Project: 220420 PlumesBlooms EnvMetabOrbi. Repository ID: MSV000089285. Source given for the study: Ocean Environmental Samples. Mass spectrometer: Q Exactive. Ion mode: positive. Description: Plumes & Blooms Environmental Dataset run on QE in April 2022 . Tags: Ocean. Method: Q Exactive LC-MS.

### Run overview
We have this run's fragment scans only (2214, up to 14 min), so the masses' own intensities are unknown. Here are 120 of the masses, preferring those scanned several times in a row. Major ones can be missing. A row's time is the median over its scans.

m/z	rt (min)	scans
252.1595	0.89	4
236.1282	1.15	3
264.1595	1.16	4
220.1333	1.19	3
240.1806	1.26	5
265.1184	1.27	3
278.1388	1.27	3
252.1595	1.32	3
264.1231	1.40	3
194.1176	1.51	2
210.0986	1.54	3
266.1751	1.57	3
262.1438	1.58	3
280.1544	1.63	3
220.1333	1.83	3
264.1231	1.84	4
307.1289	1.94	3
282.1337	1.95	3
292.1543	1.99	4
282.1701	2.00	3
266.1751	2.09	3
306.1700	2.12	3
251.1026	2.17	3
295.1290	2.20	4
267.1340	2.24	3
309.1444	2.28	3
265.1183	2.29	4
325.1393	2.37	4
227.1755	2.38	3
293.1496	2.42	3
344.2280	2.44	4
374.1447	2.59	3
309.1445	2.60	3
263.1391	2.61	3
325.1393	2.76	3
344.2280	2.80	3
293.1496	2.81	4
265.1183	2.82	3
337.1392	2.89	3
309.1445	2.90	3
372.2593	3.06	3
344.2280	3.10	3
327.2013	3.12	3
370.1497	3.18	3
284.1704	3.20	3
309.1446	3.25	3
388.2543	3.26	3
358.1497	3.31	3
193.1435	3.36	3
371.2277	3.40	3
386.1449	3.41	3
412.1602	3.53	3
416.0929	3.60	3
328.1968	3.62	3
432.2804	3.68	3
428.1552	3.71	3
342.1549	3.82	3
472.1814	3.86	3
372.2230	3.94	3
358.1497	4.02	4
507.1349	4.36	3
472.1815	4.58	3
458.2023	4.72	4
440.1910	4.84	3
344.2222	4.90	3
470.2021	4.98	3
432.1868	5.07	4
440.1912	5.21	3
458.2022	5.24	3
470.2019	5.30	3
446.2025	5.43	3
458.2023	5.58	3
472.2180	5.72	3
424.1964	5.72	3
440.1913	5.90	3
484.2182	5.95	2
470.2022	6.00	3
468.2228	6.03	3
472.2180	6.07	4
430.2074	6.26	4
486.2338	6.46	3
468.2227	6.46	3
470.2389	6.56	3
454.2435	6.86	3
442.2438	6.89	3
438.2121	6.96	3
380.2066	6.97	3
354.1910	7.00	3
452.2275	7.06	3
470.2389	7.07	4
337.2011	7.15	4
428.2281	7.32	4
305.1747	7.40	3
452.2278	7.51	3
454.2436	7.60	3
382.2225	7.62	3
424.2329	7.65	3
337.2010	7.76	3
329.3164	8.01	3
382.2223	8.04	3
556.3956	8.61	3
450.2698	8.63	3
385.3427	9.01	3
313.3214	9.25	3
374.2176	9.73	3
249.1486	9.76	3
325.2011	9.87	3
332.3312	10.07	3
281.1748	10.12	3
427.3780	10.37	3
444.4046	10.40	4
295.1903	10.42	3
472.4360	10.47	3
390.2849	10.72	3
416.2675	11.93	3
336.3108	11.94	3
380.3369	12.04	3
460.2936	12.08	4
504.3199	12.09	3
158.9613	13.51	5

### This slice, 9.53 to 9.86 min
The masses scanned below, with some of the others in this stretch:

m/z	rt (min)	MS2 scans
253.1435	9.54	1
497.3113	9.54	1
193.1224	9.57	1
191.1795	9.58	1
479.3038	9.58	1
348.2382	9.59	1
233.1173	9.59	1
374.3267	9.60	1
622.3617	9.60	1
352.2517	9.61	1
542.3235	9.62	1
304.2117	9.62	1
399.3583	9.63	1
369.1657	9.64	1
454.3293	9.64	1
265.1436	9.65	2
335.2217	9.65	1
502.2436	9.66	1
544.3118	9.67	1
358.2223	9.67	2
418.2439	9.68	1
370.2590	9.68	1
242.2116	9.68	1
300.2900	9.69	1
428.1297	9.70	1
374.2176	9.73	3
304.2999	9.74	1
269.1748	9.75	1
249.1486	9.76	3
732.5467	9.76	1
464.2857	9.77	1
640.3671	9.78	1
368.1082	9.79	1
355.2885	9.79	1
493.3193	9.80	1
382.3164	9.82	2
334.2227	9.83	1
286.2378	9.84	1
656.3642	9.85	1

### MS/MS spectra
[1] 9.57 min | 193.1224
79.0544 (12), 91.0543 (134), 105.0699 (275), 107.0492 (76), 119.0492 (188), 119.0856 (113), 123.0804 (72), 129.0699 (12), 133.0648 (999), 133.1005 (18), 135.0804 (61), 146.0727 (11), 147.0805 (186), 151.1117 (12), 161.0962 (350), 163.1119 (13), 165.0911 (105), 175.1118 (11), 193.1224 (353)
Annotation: The ion is C12H17O2+.
Peak formulas, by exact mass:
m/z 193.1224 C12H17O2+ (precursor)
m/z 165.0911 C10H13O2+ (loss of C2H4)
m/z 161.0962 C11H13O+ (loss of CH4O)
m/z 147.0805 C10H11O+ (loss of C2H6O)
m/z 135.0804 C9H11O+ (loss of C3H6O)
m/z 133.0648 C9H9O+ (loss of C3H8O)
m/z 123.0804 C8H11O+ (loss of C4H6O)
m/z 119.0856 C9H11+ (loss of C3H6O2)
m/z 119.0492 C8H7O+ (loss of C4H10O)
m/z 107.0492 C7H7O+ (loss of C5H10O)
m/z 105.0699 C8H9+ (loss of C4H8O2)
m/z 91.0543 C7H7+

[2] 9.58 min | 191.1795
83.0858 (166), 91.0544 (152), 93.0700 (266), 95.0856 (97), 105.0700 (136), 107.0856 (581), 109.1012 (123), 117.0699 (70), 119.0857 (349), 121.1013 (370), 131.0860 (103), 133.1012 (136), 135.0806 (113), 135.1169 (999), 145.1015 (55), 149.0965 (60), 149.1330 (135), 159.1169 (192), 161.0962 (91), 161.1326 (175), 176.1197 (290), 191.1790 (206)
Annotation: The ion is C14H23+.
Peak formulas, by exact mass:
m/z 191.1790 C14H23+ (precursor)
m/z 161.1326 C12H17+ (loss of C2H6)
m/z 149.1330 C11H17+ (loss of C3H6)
m/z 135.1169 C10H15+ (loss of C4H8)
m/z 133.1012 C10H13+ (loss of C4H10)
m/z 121.1013 C9H13+ (loss of C5H10)
m/z 119.0857 C9H11+ (loss of C5H12)
m/z 109.1012 C8H13+ (loss of C6H10)
m/z 107.0856 C8H11+ (loss of C6H12)
m/z 105.0700 C8H9+ (loss of C6H14)
m/z 95.0856 C7H11+ (loss of C7H12)
m/z 93.0700 C7H9+ (loss of C7H14)
m/z 91.0544 C7H7+
m/z 83.0858 C6H11+

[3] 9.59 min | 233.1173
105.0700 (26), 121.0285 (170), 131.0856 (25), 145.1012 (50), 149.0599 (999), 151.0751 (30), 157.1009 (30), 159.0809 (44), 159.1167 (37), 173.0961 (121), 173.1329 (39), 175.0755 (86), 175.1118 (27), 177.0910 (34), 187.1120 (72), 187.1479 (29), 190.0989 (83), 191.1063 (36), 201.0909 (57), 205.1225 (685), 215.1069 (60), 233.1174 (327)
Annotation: The ion is C14H17O3+. Class: Organooxygen compounds.
Peak formulas, by exact mass:
m/z 233.1174 C14H17O3+ (precursor)
m/z 215.1069 C14H15O2+ (loss of H2O)
m/z 205.1225 C13H17O2+ (loss of CO)
m/z 201.0909 C13H13O2+ (loss of CH4O)
m/z 187.1120 C13H15O+ (loss of CH2O2)
m/z 175.0755 C11H11O2+ (loss of C3H6O)
m/z 173.0961 C12H13O+ (loss of C2H4O2)
m/z 159.0809 C11H11O+ (loss of C3H6O2)
m/z 149.0599 C9H9O2+ (loss of C5H8O)
m/z 145.1012 C11H13+ (loss of C3H4O3)
m/z 121.0285 C7H5O2+

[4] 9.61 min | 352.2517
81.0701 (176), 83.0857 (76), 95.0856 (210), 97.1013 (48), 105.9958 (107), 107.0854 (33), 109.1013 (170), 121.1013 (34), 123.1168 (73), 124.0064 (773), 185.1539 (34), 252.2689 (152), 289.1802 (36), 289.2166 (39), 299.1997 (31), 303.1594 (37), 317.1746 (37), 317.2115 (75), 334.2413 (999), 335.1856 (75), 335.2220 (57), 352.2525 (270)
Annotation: The ion is C17H38NO4S+. Class: Organic sulfonic acids and derivatives.
Peak formulas, by exact mass:
m/z 352.2525 C17H38NO4S+ (precursor)
m/z 334.2413 C17H36NO3S+ (loss of H2O)
m/z 252.2689 C17H34N+
m/z 124.0064 C2H6NO3S+
m/z 123.1168 C9H15+
m/z 109.1013 C8H13+
m/z 105.9958 C2H4NO2S+
m/z 97.1013 C7H13+
m/z 95.0856 C7H11+
m/z 83.0857 C6H11+
m/z 81.0701 C6H9+

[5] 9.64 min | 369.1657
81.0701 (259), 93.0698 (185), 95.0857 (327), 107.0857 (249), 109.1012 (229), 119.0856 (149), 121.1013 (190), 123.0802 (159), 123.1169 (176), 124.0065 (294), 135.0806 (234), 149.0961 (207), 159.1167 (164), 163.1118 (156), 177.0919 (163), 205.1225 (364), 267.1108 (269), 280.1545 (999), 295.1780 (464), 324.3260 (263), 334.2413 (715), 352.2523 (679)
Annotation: Best ion formula, uncertain: C20H26NaO5+.
Peak formulas, by exact mass:
m/z 205.1225 C13H17O2+
m/z 177.0919 C11H13O2+
m/z 163.1118 C11H15O+
m/z 159.1167 C12H15+
m/z 149.0961 C10H13O+
m/z 135.0806 C9H11O+
m/z 123.1169 C9H15+
m/z 123.0802 C8H11O+
m/z 121.1013 C9H13+
m/z 119.0856 C9H11+
m/z 109.1012 C8H13+
m/z 107.0857 C8H11+
m/z 95.0857 C7H11+
m/z 93.0698 C7H9+
m/z 81.0701 C6H9+

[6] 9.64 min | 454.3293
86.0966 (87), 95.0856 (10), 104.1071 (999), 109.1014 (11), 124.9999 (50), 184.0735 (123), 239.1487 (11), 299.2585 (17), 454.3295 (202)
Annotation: Probably LPC O-14:0, C22H48NO6P, as [M+H]+.
Peak formulas, by exact mass:
m/z 454.3295 C22H49NO6P+ (precursor)
m/z 184.0735 C5H15NO4P+
m/z 124.9999 C2H6O4P+
m/z 104.1071 C5H14NO+
m/z 86.0966 C5H12N+

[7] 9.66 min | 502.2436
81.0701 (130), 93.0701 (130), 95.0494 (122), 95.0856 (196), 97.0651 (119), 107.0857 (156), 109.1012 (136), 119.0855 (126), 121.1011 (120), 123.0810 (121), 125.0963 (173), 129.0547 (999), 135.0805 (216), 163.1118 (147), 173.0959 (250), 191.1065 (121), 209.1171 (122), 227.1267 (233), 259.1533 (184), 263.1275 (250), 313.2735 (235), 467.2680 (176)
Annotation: [M+NH4]+ of C27H32O8; a weak lead is C=CC(=O)OCC(O)COc1ccc(C(C)(C)c2ccc(OCC(O)COC(=O)C=C)cc2)cc1 or something close to it. Class: Benzene and substituted derivatives.
Chance of each structure for C27H32O8 [M+NH4]+:
18% C=CC(=O)OCC(O)COc1ccc(C(C)(C)c2ccc(OCC(O)COC(=O)C=C)cc2)cc1
82% not listed
Peak formulas, by exact mass:
m/z 263.1275 C15H19O4+
m/z 259.1533 C13H23O5+
m/z 209.1171 C12H17O3+
m/z 191.1065 C12H15O2+
m/z 173.0959 C12H13O+
m/z 163.1118 C11H15O+
m/z 135.0805 C9H11O+
m/z 129.0547 C6H9O3+
m/z 125.0963 C8H13O+
m/z 123.0810 C8H11O+
m/z 121.1011 C9H13+
m/z 119.0855 C9H11+
m/z 109.1012 C8H13+
m/z 107.0857 C8H11+
m/z 97.0651 C6H9O+
m/z 95.0856 C7H11+
m/z 95.0494 C6H7O+
m/z 93.0701 C7H9+
m/z 81.0701 C6H9+

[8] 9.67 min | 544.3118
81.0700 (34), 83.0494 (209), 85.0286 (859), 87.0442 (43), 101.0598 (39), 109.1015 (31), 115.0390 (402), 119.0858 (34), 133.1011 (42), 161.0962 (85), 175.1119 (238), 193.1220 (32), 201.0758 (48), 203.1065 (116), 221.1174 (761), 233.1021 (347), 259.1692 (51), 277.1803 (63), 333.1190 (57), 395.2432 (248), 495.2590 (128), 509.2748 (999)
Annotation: Ion C27H46NO10+, likely [M+NH4]+ of C27H42O10; structure open.
Peak formulas, by exact mass:
m/z 509.2748 C27H41O9+ (loss of H2O + NH3)
m/z 495.2590 C26H39O9+
m/z 395.2432 C22H35O6+
m/z 333.1190 C14H21O9+
m/z 277.1803 C17H25O3+
m/z 259.1692 C17H23O2+
m/z 233.1021 C10H17O6+
m/z 221.1174 C13H17O3+
m/z 203.1065 C13H15O2+
m/z 201.0758 C9H13O5+
m/z 175.1119 C12H15O+
m/z 161.0962 C11H13O+
m/z 133.1011 C10H13+
m/z 115.0390 C5H7O3+
m/z 87.0442 C4H7O2+
m/z 85.0286 C4H5O2+
m/z 83.0494 C5H7O+

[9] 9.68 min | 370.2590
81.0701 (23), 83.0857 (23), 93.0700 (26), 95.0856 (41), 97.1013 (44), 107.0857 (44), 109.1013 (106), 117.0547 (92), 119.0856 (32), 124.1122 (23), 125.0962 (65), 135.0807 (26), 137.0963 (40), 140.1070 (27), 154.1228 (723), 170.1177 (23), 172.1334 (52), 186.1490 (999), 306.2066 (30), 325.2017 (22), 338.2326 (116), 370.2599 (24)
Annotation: The ion is C20H36NO5+.
Peak formulas, by exact mass:
m/z 370.2599 C20H36NO5+ (precursor)
m/z 338.2326 C19H32NO4+ (loss of CH4O)
m/z 186.1490 C10H20NO2+
m/z 172.1334 C9H18NO2+
m/z 154.1228 C9H16NO+
m/z 125.0962 C8H13O+
m/z 117.0547 C5H9O3+
m/z 109.1013 C8H13+
m/z 107.0857 C8H11+
m/z 97.1013 C7H13+
m/z 95.0856 C7H11+

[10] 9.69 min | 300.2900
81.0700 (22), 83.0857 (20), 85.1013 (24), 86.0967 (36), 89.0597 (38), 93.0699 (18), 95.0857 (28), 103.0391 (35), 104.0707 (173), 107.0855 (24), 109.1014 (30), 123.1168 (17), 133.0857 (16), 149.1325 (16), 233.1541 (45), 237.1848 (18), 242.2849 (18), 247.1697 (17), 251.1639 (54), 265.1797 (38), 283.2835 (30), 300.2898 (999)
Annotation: Best ion formula, uncertain: C18H38NO2+.
Peak formulas, by exact mass:
m/z 300.2898 C18H38NO2+ (precursor)
m/z 242.2849 C16H36N+ (loss of C2H2O2)
m/z 149.1325 C11H17+
m/z 123.1168 C9H15+
m/z 109.1014 C8H13+
m/z 107.0855 C8H11+
m/z 104.0707 C4H10NO2+
m/z 95.0857 C7H11+
m/z 93.0699 C7H9+
m/z 86.0967 C5H12N+
m/z 85.1013 C6H13+
m/z 83.0857 C6H11+
m/z 81.0700 C6H9+

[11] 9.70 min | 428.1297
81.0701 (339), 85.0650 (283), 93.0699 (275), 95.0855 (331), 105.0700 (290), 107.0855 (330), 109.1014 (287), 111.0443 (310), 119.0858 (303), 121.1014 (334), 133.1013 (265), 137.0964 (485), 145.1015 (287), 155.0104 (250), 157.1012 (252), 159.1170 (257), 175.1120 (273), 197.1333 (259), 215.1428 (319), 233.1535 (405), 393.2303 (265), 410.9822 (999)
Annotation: Fragments with one fitting formula: 159.1170 C12H15+, 157.1012 C12H13+, 145.1015 C11H13+, 137.0964 C9H13O+, 133.1013 C10H13+, 121.1014 C9H13+, 119.0858 C9H11+, 111.0443 C6H7O2+, 109.1014 C8H13+, 107.0855 C8H11+, 105.0700 C8H9+, 95.0855 C7H11+, 93.0699 C7H9+, 85.0650 C5H9O+, 81.0701 C6H9+. No confident formula. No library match.

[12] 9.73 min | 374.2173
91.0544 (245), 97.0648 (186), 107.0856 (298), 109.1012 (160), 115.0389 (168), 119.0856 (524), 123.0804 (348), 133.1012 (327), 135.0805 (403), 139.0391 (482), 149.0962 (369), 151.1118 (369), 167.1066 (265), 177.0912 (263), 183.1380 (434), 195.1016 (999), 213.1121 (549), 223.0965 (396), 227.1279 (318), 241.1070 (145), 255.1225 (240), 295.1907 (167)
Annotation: Ion C18H32NO7+, likely [M+NH4]+ of C18H28O7; structure open.
Peak formulas, by exact mass:
m/z 295.1907 C17H27O4+ (loss of CH5NO3)
m/z 255.1225 C13H19O5+
m/z 241.1070 C12H17O5+
m/z 227.1279 C12H19O4+
m/z 213.1121 C11H17O4+
m/z 195.1016 C11H15O3+
m/z 183.1380 C11H19O2+
m/z 177.0912 C11H13O2+
m/z 167.1066 C10H15O2+
m/z 151.1118 C10H15O+
m/z 149.0962 C10H13O+
m/z 139.0391 C7H7O3+
m/z 135.0805 C9H11O+
m/z 133.1012 C10H13+
m/z 123.0804 C8H11O+
m/z 119.0856 C9H11+
m/z 115.0389 C5H7O3+
m/z 109.1012 C8H13+
m/z 107.0856 C8H11+
m/z 97.0648 C6H9O+
m/z 91.0544 C7H7+

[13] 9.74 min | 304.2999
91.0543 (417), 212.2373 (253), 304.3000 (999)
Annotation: [M]+ of C21H38N: Benzododecinium, CCCCCCCCCCCC[N+](C)(C)Cc1ccccc1, or an isomer much like it. Class: Benzene and substituted derivatives.
Peak formulas, by exact mass:
m/z 304.3000 C21H38N+ (precursor)
m/z 212.2373 C14H30N+ (loss of C7H8)
m/z 91.0543 C7H7+

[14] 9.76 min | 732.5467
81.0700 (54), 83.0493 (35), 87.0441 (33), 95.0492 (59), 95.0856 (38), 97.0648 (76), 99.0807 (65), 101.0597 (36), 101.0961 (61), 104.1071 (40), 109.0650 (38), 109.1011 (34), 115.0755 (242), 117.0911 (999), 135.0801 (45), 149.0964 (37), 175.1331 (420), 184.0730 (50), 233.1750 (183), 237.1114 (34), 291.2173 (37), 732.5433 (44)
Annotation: Tentatively PPG (12), CC(O)COC(C)COC(C)COC(C)COC(C)COC(C)COC(C)COC(C)COC(C)COC(C)COC(C)COC(C)CO (C36H74O13, [M+NH4]+). Class: Organooxygen compounds.
Chance of each structure for C36H74O13 [M+NH4]+:
66% PPG (12), CC(O)COC(C)COC(C)COC(C)COC(C)COC(C)COC(C)COC(C)COC(C)COC(C)COC(C)COC(C)CO
5% OCCCOCCCOCCCOCCCOCCCOCCCOCCCOCCCOCCCOCCCOCCCOCCCO
29% not listed
Peak formulas, by exact mass:
m/z 732.5433 C36H78NO13+ (precursor)
m/z 233.1750 C12H25O4+
m/z 175.1331 C9H19O3+
m/z 135.0801 C9H11O+
m/z 117.0911 C6H13O2+
m/z 115.0755 C6H11O2+
m/z 101.0961 C6H13O+
m/z 99.0807 C6H11O+
m/z 97.0648 C6H9O+
m/z 95.0492 C6H7O+
m/z 81.0700 C6H9+

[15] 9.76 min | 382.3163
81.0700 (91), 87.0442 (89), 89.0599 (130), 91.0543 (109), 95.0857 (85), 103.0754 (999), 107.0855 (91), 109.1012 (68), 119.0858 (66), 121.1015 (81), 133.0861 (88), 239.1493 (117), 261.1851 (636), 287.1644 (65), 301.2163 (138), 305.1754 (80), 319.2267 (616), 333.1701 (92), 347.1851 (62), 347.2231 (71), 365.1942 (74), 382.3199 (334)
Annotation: The ion is C19H44NO6+. This scan alone may not settle the call.

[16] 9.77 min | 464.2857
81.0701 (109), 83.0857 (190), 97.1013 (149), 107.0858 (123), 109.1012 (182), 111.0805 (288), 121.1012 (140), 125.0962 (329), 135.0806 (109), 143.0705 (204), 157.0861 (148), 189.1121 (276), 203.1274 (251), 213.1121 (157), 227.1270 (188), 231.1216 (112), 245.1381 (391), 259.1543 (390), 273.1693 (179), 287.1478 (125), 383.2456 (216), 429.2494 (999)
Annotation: Best ion formula, uncertain: C22H42NO9+.
Peak formulas, by exact mass:
m/z 429.2494 C22H37O8+ (loss of H2O + NH3)
m/z 273.1693 C14H25O5+
m/z 259.1543 C13H23O5+
m/z 245.1381 C12H21O5+
m/z 227.1270 C12H19O4+
m/z 213.1121 C11H17O4+
m/z 203.1274 C10H19O4+
m/z 189.1121 C9H17O4+
m/z 157.0861 C8H13O3+
m/z 143.0705 C7H11O3+
m/z 135.0806 C9H11O+
m/z 125.0962 C8H13O+
m/z 121.1012 C9H13+
m/z 111.0805 C7H11O+
m/z 109.1012 C8H13+
m/z 107.0858 C8H11+
m/z 97.1013 C7H13+
m/z 83.0857 C6H11+
m/z 81.0701 C6H9+

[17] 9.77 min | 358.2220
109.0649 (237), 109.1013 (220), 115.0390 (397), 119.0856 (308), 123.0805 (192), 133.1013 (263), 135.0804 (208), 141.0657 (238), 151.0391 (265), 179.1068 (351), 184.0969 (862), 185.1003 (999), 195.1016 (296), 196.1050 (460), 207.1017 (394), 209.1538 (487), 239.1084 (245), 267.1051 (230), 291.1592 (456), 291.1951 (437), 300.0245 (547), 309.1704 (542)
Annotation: The ion is C18H32NO6+. This scan alone may not settle the call.
Peak formulas, by exact mass:
m/z 309.1704 C17H25O5+
m/z 291.1592 C17H23O4+
m/z 209.1538 C13H21O2+
m/z 195.1016 C11H15O3+
m/z 184.0969 C9H14NO3+
m/z 179.1068 C11H15O2+
m/z 151.0391 C8H7O3+
m/z 135.0804 C9H11O+
m/z 133.1013 C10H13+
m/z 123.0805 C8H11O+
m/z 119.0856 C9H11+
m/z 115.0390 C5H7O3+
m/z 109.1013 C8H13+
m/z 109.0649 C7H9O+

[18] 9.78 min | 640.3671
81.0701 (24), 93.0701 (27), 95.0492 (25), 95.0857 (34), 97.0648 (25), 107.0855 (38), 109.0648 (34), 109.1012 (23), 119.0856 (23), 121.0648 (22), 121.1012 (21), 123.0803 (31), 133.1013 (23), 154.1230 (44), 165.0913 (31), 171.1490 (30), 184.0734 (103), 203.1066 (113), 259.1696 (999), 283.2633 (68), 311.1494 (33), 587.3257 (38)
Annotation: Ranked ion formulas (unconfirmed): C33H54NO11+, score 0.10. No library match.

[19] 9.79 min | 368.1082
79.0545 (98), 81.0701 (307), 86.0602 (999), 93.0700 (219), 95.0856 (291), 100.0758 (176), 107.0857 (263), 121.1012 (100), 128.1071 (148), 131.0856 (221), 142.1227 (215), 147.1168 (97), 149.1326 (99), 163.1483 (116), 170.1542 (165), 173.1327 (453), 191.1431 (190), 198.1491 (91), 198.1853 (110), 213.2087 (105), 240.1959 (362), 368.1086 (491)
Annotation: Fragments with one fitting formula: 163.1483 C12H19+, 149.1326 C11H17+, 147.1168 C11H15+, 142.1227 C8H16NO+, 131.0856 C10H11+, 128.1071 C7H14NO+, 121.1012 C9H13+, 107.0857 C8H11+, 100.0758 C5H10NO+, 95.0856 C7H11+, 93.0700 C7H9+, 86.0602 C4H8NO+, 81.0701 C6H9+, 79.0545 C6H7+. No confident formula. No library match.

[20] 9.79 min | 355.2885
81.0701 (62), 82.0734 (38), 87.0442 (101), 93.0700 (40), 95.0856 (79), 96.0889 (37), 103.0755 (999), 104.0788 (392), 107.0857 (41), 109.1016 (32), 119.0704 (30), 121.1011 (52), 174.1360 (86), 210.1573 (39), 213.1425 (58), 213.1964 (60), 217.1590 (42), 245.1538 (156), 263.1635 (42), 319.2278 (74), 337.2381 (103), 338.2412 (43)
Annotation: Fragments with one fitting formula: 121.1011 C9H13+, 103.0755 C5H11O2+, 95.0856 C7H11+, 87.0442 C4H7O2+, 81.0701 C6H9+. No confident formula. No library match.

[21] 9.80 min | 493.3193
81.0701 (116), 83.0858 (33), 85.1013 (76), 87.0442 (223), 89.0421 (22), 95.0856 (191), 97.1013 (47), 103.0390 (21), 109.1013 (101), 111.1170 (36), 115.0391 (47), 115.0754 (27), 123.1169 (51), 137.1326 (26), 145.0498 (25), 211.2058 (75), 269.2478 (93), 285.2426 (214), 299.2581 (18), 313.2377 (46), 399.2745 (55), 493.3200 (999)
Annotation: Ranked ion formulas (unconfirmed): C25H49O7S+, score 0.83. If right, neutral C25H48O7S, [M+H]+. Under C25H49O7S+: peaks explained: 399.2745 C22H39O6+, 313.2377 C18H33O4+, 299.2581 C18H35O3+, 285.2426 C17H33O3+, 269.2478 C17H33O2+, 211.2058 C14H27O+, 145.0498 C6H9O4+, 137.1326 C10H17+, 123.1169 C9H15+, 115.0754 C6H11O2+, 115.0391 C5H7O3+, 111.1170 C8H15+, 109.1013 C8H13+, 103.0390 C4H7O3+, 97.1013 C7H13+, 95.0856 C7H11+, 89.0421 C4H9S+, 87.0442 C4H7O2+, 85.1013 C6H13+, 83.0858 C6H11+, 81.0701 C6H9+. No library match.

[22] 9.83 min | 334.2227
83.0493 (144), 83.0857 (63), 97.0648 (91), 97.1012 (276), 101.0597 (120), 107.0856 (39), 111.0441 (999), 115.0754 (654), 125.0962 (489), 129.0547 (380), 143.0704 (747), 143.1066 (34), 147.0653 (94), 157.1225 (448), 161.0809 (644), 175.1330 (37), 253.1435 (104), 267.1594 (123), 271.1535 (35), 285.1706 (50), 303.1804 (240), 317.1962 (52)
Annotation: Ion C16H32NO6+, likely [M+NH4]+ of C16H28O6; structure open. Class: Fatty Acyls.
Peak formulas, by exact mass:
m/z 317.1962 C16H29O6+ (loss of NH3)
m/z 303.1804 C15H27O6+ (loss of CH5N)
m/z 285.1706 C15H25O5+
m/z 267.1594 C15H23O4+
m/z 253.1435 C14H21O4+
m/z 161.0809 C7H13O4+
m/z 157.1225 C9H17O2+
m/z 147.0653 C6H11O4+
m/z 143.0704 C7H11O3+
m/z 129.0547 C6H9O3+
m/z 125.0962 C8H13O+
m/z 115.0754 C6H11O2+
m/z 111.0441 C6H7O2+
m/z 101.0597 C5H9O2+
m/z 97.1012 C7H13+
m/z 97.0648 C6H9O+
m/z 83.0857 C6H11+
m/z 83.0493 C5H7O+

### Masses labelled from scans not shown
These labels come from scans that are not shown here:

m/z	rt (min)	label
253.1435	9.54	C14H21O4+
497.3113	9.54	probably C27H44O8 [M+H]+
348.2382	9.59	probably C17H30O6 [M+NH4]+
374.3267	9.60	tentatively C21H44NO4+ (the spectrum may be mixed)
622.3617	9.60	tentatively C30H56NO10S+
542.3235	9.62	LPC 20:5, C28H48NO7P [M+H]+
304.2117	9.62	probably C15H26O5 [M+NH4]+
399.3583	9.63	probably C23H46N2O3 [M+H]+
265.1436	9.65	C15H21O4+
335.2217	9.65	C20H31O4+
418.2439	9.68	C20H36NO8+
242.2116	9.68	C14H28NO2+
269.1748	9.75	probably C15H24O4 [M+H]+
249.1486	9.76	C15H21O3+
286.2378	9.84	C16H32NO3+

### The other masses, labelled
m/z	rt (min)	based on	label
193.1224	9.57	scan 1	C12H17O2+
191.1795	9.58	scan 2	C14H23+
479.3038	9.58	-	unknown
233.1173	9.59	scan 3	C14H17O3+
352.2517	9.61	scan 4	C17H38NO4S+
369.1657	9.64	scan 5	tentatively C20H26NaO5+
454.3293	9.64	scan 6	likely LPC O-14:0, C22H48NO6P [M+H]+
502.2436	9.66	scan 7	tentatively C=CC(=O)OCC(O)COc1ccc(C(C)(C)c2ccc(OCC(O)COC(=O)C=C)cc2)cc1 or an isomer, C27H32O8 [M+NH4]+, usually a lab contaminant
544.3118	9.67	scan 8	probably C27H42O10 [M+NH4]+
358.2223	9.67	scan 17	probably C18H32NO6+
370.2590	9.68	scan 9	C20H36NO5+
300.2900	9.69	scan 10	tentatively C18H38NO2+
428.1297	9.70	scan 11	unknown
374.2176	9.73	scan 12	probably C18H28O7 [M+NH4]+
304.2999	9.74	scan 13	Benzododecinium or an isomer, C21H38N [M]+, usually a lab contaminant
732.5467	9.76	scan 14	tentatively PPG (12), C36H74O13 [M+NH4]+, usually a lab contaminant
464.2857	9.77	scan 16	tentatively C22H42NO9+
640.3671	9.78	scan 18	unknown
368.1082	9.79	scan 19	unknown
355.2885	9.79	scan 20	unknown
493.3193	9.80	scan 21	unknown
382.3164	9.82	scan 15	probably C19H44NO6+
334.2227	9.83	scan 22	probably C16H28O6 [M+NH4]+
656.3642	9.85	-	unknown